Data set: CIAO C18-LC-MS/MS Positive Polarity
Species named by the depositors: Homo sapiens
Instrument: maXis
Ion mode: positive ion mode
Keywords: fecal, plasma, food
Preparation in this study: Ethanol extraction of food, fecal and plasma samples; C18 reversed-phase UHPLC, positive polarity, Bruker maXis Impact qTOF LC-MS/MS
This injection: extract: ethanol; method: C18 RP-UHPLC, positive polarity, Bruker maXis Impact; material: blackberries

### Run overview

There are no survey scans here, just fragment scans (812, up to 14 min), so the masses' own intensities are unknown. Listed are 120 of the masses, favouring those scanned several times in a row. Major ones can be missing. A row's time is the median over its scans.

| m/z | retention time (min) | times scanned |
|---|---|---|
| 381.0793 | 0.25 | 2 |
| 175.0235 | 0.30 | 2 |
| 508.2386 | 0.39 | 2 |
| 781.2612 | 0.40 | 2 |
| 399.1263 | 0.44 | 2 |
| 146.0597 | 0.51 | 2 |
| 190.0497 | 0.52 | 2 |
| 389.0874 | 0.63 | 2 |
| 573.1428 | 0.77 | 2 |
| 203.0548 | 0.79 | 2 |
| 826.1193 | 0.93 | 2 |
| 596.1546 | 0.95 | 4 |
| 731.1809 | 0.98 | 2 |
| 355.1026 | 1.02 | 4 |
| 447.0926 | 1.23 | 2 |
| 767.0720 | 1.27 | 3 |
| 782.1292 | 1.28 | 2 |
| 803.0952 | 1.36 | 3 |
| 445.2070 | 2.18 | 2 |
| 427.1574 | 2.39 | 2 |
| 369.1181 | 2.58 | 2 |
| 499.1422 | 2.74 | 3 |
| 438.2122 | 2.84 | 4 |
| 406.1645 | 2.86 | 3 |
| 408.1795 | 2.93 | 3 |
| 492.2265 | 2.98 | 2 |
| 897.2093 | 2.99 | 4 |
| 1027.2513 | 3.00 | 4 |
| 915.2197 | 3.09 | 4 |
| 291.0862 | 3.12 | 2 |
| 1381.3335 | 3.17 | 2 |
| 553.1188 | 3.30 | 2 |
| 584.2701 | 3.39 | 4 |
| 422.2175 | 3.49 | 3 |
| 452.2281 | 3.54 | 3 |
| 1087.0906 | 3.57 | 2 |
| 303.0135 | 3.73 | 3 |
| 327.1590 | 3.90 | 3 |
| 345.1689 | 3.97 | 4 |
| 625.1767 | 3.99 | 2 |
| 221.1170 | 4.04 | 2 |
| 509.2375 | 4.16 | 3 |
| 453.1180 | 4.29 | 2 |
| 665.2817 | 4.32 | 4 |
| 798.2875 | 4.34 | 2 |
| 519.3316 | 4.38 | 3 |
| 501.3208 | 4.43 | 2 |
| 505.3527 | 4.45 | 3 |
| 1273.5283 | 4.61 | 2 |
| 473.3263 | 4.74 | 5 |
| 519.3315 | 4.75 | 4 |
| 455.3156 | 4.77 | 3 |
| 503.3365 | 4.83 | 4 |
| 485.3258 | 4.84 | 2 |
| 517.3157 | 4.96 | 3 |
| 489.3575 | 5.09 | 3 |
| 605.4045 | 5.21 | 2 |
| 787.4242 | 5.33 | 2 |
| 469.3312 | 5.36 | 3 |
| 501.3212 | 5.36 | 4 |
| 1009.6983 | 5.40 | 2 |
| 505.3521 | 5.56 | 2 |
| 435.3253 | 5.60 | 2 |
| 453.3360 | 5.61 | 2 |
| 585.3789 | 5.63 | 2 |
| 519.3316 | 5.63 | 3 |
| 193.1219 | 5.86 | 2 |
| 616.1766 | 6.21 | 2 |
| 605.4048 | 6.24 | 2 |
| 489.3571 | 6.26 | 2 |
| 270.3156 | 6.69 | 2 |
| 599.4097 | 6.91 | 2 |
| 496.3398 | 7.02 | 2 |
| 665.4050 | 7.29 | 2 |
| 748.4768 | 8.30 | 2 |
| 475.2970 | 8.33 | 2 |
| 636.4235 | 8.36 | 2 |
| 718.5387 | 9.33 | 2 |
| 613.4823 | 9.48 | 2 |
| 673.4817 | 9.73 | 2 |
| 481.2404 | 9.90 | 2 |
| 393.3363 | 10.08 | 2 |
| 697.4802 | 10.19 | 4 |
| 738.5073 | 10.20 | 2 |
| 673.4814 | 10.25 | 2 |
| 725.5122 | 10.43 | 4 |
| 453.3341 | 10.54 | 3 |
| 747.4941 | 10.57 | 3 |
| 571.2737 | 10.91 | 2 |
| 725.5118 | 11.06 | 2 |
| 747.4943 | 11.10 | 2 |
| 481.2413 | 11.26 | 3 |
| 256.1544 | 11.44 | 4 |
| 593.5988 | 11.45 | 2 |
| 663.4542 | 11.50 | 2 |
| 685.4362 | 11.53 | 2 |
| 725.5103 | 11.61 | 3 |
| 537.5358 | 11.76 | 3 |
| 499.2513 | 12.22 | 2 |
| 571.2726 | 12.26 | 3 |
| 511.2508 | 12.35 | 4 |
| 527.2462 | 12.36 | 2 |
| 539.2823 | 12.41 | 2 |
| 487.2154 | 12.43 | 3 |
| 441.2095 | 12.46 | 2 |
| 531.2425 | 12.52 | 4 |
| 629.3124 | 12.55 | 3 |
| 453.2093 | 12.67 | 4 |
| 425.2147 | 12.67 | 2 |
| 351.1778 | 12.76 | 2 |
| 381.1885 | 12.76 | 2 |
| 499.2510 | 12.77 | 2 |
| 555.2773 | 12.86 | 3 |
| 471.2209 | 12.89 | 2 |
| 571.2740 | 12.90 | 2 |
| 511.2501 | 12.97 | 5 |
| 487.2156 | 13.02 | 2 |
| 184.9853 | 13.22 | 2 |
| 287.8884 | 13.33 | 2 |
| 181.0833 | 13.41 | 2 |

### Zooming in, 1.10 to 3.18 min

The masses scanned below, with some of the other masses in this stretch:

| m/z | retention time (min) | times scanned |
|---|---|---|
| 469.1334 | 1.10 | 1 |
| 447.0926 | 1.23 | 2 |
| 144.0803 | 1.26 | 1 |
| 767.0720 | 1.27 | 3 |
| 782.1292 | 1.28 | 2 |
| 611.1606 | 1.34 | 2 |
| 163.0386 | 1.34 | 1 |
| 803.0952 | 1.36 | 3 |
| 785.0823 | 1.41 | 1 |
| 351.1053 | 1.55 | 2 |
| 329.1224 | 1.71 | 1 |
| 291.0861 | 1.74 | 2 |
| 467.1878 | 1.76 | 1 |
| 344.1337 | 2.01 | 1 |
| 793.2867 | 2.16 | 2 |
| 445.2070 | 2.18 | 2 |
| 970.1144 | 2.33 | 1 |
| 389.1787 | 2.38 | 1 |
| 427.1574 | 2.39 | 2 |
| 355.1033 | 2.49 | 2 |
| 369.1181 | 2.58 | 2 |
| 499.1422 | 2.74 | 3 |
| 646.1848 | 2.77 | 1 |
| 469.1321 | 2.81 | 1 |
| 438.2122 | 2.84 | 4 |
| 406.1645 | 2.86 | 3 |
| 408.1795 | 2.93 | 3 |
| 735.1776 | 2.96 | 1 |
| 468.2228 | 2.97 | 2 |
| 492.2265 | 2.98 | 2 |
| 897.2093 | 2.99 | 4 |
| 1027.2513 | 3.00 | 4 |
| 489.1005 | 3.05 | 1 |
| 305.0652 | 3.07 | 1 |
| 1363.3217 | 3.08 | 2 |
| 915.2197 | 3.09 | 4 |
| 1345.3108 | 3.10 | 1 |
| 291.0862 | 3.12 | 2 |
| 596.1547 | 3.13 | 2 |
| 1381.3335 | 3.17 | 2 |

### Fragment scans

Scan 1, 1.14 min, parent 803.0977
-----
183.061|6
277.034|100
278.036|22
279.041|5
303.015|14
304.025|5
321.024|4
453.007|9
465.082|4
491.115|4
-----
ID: Tentative composition C34H27O23+. Confidence 0.62.
Assigned peaks:
- 277.034 C13H9O7+
- 321.024 C14H9O9+
- 465.082 C24H17O10+

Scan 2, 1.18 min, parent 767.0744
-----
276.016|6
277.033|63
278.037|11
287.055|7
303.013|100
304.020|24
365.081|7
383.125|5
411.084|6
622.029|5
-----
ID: Tentative composition C34H23O21+. Confidence 0.64.
Ranked candidates for C34H24O22 [M+H-H2O]+:
- Pedunculagin, O=C1OCC2OC(O)C3OC(=O)c4cc(O)c(O)c(O)c4-c4c(cc(O)c(O)c4O)C(=O)OC3C2OC(=O)c2cc(O)c(O)c(O)c2-c2c1cc(O)c(O)c2O 25%
- none of these 75%
Assigned peaks:
- 277.033 C13H9O7+
- 287.055 C15H11O6+
- 304.020 C14H8O8+•
- 365.081 C24H13O4+
- 411.084 C25H15O6+

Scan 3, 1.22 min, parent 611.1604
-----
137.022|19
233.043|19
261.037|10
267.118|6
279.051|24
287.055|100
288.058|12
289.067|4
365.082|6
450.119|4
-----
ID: Ion formula C27H31O16+; adduct and structure open. Confidence 1.00.
Ranked candidates:
- Cyanidin-3-O-sophoroside, [O-]c1cc(-c2[o+]c3cc(O)cc(O)c3cc2OC2OC(CO)C(O)C(O)C2OC2OC(CO)C(O)C(O)C2O)ccc1O as [M+H]+ 18%
- Cyanidin-3,5-di-O-glucoside, [O-]c1cc(-c2[o+]c3cc(O)cc(OC4OC(CO)C(O)C(O)C4O)c3cc2OC2OC(CO)C(O)C(O)C2O)ccc1O as [M]+ 5%
- kaempferol 3,7-di-O-glucoside, O=c1c(OC2OC(CO)C(O)C(O)C2O)c(-c2ccc(O)cc2)oc2cc(OC3OC(CO)C(O)C(O)C3O)cc(O)c12 as [M+H]+ 4%
- none of these 73%
Assigned peaks:
- 137.022 C7H5O3+
- 233.043 C12H9O5+
- 287.055 C15H11O6+

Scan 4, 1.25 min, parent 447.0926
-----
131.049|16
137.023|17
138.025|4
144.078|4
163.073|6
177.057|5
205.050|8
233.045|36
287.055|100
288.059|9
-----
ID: Ion formula C21H19O11+; adduct and structure open. Confidence 0.96.
Assigned peaks:
- 131.049 C9H7O+
- 137.023 C7H5O3+
- 287.055 C15H11O6+

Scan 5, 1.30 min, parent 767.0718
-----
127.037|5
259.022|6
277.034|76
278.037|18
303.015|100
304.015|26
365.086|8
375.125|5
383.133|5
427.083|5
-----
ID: Tentative composition C34H23O21+.

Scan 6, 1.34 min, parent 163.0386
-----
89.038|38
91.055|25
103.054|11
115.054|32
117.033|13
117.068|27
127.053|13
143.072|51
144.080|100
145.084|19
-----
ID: Tentative composition C9H7O3+. Some main peaks are unassigned, so the spectrum may be mixed.

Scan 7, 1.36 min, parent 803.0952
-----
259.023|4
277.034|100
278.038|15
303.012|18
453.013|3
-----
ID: Tentative composition C34H27O23+. Confidence 0.62.
Assigned peaks:
- 259.023 C13H7O6+
- 277.034 C13H9O7+

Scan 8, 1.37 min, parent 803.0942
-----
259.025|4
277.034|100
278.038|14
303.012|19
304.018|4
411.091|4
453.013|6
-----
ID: Tentative composition C34H27O23+. Confidence 0.62.
Assigned peaks:
- 277.034 C13H9O7+
- 411.091 C18H19O11+
- 453.013 C14H13O17+

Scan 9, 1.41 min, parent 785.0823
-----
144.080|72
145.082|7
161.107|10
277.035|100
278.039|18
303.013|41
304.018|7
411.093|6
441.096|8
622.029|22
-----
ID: Ion formula C34H25O22+; adduct and structure open.

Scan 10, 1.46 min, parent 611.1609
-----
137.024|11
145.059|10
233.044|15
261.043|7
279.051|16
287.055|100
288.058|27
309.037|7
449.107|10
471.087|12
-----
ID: Mass differences fit C12H20O10 to 287.055. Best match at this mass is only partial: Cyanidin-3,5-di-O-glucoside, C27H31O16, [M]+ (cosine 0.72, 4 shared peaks).

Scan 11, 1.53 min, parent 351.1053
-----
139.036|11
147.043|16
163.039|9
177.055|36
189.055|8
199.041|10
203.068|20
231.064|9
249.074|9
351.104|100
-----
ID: Tentative composition C15H20NaO8+. A better scan would help confirm this. Confidence 0.74.
Assigned peaks:
- 139.036 C5H8NaO3+
- 147.043 C9H7O2+
- 163.039 C9H7O3+
- 177.055 C10H9O3+
- 203.068 C10H12NaO3+
- 231.064 C13H11O4+
- 249.074 C11H14NaO5+
- 351.104 C15H20NaO8+ (precursor)

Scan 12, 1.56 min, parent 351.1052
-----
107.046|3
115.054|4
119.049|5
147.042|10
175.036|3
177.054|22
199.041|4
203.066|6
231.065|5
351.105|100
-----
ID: Tentative composition C15H20NaO8+. Confidence 0.75.
Assigned peaks:
- 107.046 C5H8NaO+
- 115.054 C9H7+
- 119.049 C8H7O+
- 175.036 C8H8NaO3+
- 177.054 C10H9O3+
- 231.065 C13H11O4+
- 351.105 C15H20NaO8+ (precursor)

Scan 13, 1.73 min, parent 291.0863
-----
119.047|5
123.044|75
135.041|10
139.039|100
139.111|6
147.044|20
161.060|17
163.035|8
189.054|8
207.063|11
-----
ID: Level 2: epicatechin | C15H14O6 | [M+H]+ | Oc1cc(O)c2c(c1)OC(c1ccc(O)c(O)c1)C(O)C2 Alternative with the same formula: 3`,4,4`,5,7-Pentahydroxyflavan (Oc1cc(O)c2c(c1)OC(c1ccc(O)c(O)c1)CC2O). (Phenylpropanoids and polyketides > Flavonoids).
Assigned peaks:
- 139.039 C7H7O3+
- 147.044 C9H7O2+
- 161.060 C10H9O2+
- 189.054 C11H9O3+

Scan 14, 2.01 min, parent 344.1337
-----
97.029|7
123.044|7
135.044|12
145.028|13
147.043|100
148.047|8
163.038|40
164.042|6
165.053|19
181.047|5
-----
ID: Likely formula C15H18O8 ([M+NH4]+, ion C15H22NO8+). Confidence 0.88.
Assigned peaks:
- 135.044 C8H7O2+
- 145.028 C9H5O2+
- 147.043 C9H7O2+
- 163.038 C9H7O3+

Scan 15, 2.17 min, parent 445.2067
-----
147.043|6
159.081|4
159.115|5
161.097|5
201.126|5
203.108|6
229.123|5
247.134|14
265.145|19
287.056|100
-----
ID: Tentative composition C21H33O10+. This spectrum alone may not be enough to confirm it. Some main peaks are unassigned, so the spectrum may be mixed.

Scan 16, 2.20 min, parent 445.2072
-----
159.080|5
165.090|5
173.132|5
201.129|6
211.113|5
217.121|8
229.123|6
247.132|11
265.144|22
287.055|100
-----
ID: Tentative composition C21H33O10+. This spectrum alone may not be enough to confirm it. Some main peaks are unassigned, so the spectrum may be mixed.

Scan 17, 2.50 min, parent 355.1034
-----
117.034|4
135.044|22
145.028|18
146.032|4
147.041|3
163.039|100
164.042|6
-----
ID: [M+H]+, C16H18O9, O=C(C=Cc1ccc(O)c(O)c1)OC1CC(O)(C(=O)O)CC(O)C1O, Chlorogenic Acid [level 2] The isomer Cryptochlorogenic acid (O=C(C=Cc1ccc(O)c(O)c1)OC1C(O)CC(O)(C(=O)O)CC1O) fits about as well. Class: Organic oxygen compounds / Organooxygen compounds.
Assigned peaks:
- 117.034 C8H5O+
- 135.044 C8H7O2+
- 145.028 C9H5O2+
- 163.039 C9H7O3+

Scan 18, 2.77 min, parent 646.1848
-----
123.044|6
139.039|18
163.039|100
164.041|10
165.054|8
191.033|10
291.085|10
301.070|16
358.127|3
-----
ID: Low-mass fragments fit 139.039 C7H7O3+.

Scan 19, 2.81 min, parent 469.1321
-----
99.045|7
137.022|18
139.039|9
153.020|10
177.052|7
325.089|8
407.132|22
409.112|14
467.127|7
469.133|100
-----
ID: Low-mass fragments fit 139.039 C7H7O3+.

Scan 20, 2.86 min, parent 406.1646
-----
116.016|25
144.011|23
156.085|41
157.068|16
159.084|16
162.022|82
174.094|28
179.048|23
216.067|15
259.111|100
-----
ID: Likely formula C16H27N3O7S ([M+H]+, ion C16H28N3O7S+). Confidence 0.89. Likely class: Carboxylic acids and derivatives.
Ranked candidates for C16H27N3O7S [M+H]+:
- CCCC(CC=O)SCC(NC(=O)CCC(N)C(=O)O)C(=O)NCC(=O)O 37%
- none of these 63%
Assigned peaks:
- 116.016 C4H6NOS+
- 144.011 C5H6NO2S+
- 157.068 C8H13OS+
- 159.084 C8H15OS+
- 162.022 C5H8NO3S+
- 174.094 C8H16NOS+
- 179.048 C5H11N2O3S+
- 259.111 C11H19N2O3S+

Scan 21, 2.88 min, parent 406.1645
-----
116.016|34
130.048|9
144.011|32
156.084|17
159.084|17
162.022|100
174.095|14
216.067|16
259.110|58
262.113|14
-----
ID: Likely formula C16H27N3O7S ([M+H]+, ion C16H28N3O7S+). Confidence 0.85. Likely class: Carboxylic acids and derivatives.
Ranked candidates for C16H27N3O7S [M+H]+:
- CCCC(CC=O)SCC(NC(=O)CCC(N)C(=O)O)C(=O)NCC(=O)O 37%
- none of these 63%
Assigned peaks:
- 116.016 C4H6NOS+
- 144.011 C5H6NO2S+
- 156.084 C8H14NS+
- 159.084 C8H15OS+
- 162.022 C5H8NO3S+
- 174.095 C8H16NOS+
- 216.067 C15H8N2+•
- 259.110 C11H19N2O3S+
- 262.113 C14H18N2OS+•

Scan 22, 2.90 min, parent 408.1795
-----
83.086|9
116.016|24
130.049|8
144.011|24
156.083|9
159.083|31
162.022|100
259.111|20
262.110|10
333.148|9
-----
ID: Likely formula C16H29N3O7S ([M+H]+, ion C16H30N3O7S+). Confidence 0.94. Likely class: Carboxylic acids and derivatives.
Assigned peaks:
- 83.086 C6H11+
- 116.016 C4H6NOS+
- 130.049 C5H8NO3+
- 144.011 C5H6NO2S+
- 156.083 C8H14NS+
- 159.083 C8H15OS+
- 162.022 C5H8NO3S+
- 259.111 C11H19N2O3S+
- 262.110 C11H20NO4S+
- 333.148 C14H25N2O5S+

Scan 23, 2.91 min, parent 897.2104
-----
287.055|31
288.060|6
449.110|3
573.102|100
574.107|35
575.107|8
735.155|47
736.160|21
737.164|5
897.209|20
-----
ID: Tentative composition C42H41O22+. A better scan would help confirm this. Confidence 0.81.
Ranked candidates for C21H20O11 [2M+H]+:
- Luteolin-7-glucoside, O=c1cc(-c2ccc(O)c(O)c2)oc2cc(OC3OC(CO)C(O)C(O)C3O)cc(O)c12 28%
- Luteolin-4'-O-glucoside, O=c1cc(-c2ccc(OC3OC(CO)C(O)C(O)C3O)c(O)c2)oc2cc(O)cc(O)c12 5%
- kaempferol-7-O-hexoside, O=c1c(O)c(-c2ccc(O)cc2)oc2cc(OC3OC(CO)C(O)C(O)C3O)cc(O)c12 3%
- Plantaginin, O=c1cc(-c2ccc(O)cc2)oc2cc(OC3OC(CO)C(O)C(O)C3O)c(O)c(O)c12 3%
- none of these 61%
Assigned peaks:
- 287.055 C15H11O6+
- 573.102 C30H21O12+
- 735.155 C36H31O17+
- 897.209 C42H41O22+ (precursor)

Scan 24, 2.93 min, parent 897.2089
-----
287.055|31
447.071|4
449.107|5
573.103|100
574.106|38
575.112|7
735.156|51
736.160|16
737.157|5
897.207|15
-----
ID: Tentative composition C42H41O22+. A better scan would help confirm this. Confidence 0.86.
Assigned peaks:
- 287.055 C15H11O6+
- 449.107 C21H21O11+
- 573.103 C30H21O12+
- 735.156 C36H31O17+
- 897.207 C42H41O22+ (precursor)

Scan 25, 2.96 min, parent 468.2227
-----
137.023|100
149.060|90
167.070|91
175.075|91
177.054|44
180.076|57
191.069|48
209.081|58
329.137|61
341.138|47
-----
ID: No annotation.

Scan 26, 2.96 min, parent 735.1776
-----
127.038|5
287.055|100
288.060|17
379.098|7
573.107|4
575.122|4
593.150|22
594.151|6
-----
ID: Tentative composition C33H35O19+. Confidence 0.55.
Assigned peaks:
- 127.038 C6H7O3+
- 287.055 C15H11O6+
- 593.150 C27H29O15+

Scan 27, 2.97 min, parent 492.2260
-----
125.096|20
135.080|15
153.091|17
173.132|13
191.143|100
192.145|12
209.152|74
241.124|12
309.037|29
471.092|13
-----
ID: Tentative composition C22H38NO9S+. Confidence 0.77.
Assigned peaks:
- 125.096 C8H13O+
- 135.080 C9H11O+
- 153.091 C9H13O2+
- 173.132 C13H17+
- 191.143 C13H19O+
- 209.152 C13H21O2+

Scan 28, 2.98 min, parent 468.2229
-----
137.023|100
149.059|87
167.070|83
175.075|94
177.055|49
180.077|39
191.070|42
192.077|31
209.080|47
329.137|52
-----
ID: Unassigned.

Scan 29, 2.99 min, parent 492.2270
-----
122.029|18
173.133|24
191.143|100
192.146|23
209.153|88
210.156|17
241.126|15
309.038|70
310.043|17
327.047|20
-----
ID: No annotation.

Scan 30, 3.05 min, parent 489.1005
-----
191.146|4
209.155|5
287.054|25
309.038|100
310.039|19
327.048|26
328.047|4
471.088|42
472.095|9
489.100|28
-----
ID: Likely formula C21H22O12 ([M+Na]+, ion C21H22NaO12+).

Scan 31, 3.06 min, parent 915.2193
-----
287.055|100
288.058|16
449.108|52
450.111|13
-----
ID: Tentative composition C42H43O23+. Another ion of the same compound would help confirm this. Confidence 0.54.
Assigned peaks:
- 287.055 C15H11O6+
- 449.108 C21H21O11+

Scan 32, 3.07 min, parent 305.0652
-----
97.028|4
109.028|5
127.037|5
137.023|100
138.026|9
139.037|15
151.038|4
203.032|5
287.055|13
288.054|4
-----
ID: Tentative composition C15H13O7+. This spectrum alone may not be enough to confirm it. Confidence 0.74.
Assigned peaks:
- 109.028 C6H5O2+
- 137.023 C7H5O3+
- 287.055 C15H11O6+

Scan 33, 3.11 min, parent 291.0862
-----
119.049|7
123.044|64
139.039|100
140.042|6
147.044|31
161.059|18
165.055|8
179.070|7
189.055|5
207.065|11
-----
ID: [M+H]+ of epicatechin (C15H14O6); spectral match. Oc1cc(O)c2c(c1)OC(c1ccc(O)c(O)c1)C(O)C2 Could also be 3`,4,4`,5,7-Pentahydroxyflavan (Oc1cc(O)c2c(c1)OC(c1ccc(O)c(O)c1)CC2O). Belongs to Flavonoids.
Assigned peaks:
- 119.049 C8H7O+
- 139.039 C7H7O3+
- 147.044 C9H7O2+
- 161.059 C10H9O2+
- 165.055 C9H9O3+
- 179.070 C10H11O3+
- 189.055 C11H9O3+
- 207.065 C11H11O4+

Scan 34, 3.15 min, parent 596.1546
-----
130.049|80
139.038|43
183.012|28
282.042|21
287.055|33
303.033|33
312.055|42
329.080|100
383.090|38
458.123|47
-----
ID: Likely formula C25H29N3O12S ([M+H]+, ion C25H30N3O12S+). Confidence 0.97.
Ranked candidates for C25H29N3O12S [M+H]+:
- NC(CCC(=O)NC(CSc1cc(C2Oc3cc(O)cc(O)c3CC2O)cc(O)c1O)C(=O)NCC(=O)O)C(=O)O (in silico) 8%
- NC(CCC(=O)NC(CSc1c(C2Oc3cc(O)cc(O)c3CC2O)ccc(O)c1O)C(=O)NCC(=O)O)C(=O)O (in silico) 7%
- none of these 85%
Assigned peaks:
- 130.049 C5H8NO3+
- 139.038 C7H7O3+
- 287.055 C15H11O6+
- 329.080 C13H17N2O6S+
- 458.123 C18H24N3O9S+

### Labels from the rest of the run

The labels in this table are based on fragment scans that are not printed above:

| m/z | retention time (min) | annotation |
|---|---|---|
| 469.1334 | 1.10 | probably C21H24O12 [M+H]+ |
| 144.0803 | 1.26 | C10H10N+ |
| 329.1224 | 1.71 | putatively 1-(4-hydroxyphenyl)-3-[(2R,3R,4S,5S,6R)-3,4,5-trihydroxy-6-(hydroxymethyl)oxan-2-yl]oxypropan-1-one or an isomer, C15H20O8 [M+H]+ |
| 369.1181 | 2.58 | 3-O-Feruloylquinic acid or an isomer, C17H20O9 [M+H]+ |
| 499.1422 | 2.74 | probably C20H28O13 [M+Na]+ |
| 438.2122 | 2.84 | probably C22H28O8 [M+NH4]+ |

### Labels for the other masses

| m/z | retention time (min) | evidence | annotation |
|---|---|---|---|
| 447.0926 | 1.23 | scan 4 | C21H19O11+ |
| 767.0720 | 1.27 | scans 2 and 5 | tentatively C34H23O21+ |
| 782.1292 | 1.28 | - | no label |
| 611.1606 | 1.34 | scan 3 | C27H31O16+ |
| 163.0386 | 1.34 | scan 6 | tentatively C9H7O3+ (the spectrum may be mixed) |
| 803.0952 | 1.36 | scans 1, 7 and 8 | tentatively C34H27O23+ |
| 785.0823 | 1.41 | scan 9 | probably C34H25O22+ |
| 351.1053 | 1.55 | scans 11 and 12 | tentatively C15H20NaO8+ |
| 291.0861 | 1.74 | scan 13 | putatively epicatechin or an isomer, C15H14O6 [M+H]+ |
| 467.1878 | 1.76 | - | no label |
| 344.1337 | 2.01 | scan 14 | probably C15H18O8 [M+NH4]+ |
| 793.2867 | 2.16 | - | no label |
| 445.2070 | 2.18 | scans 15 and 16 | tentatively C21H33O10+ (the spectrum may be mixed) |
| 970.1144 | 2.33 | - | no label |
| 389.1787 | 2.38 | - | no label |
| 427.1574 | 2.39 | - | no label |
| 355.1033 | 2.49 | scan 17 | putatively Chlorogenic Acid or an isomer, C16H18O9 [M+H]+ |
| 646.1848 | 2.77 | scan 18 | no label |
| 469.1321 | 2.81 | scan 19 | no label |
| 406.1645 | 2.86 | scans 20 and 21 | probably C16H27N3O7S [M+H]+ |
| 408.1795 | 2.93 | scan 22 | probably C16H29N3O7S [M+H]+ |
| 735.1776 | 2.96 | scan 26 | tentatively C33H35O19+ |
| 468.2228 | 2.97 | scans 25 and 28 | no label |
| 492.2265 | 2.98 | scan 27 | tentatively C22H38NO9S+ |
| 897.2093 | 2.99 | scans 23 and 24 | tentatively C42H41O22+ |
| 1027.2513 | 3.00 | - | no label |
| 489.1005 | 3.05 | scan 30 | probably C21H22O12 [M+Na]+ |
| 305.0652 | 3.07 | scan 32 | tentatively C15H13O7+ |
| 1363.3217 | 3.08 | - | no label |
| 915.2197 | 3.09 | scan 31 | tentatively C42H43O23+ |
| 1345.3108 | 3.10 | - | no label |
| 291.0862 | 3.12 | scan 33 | putatively epicatechin or an isomer, C15H14O6 [M+H]+ |
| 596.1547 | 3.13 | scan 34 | probably C25H29N3O12S [M+H]+ |
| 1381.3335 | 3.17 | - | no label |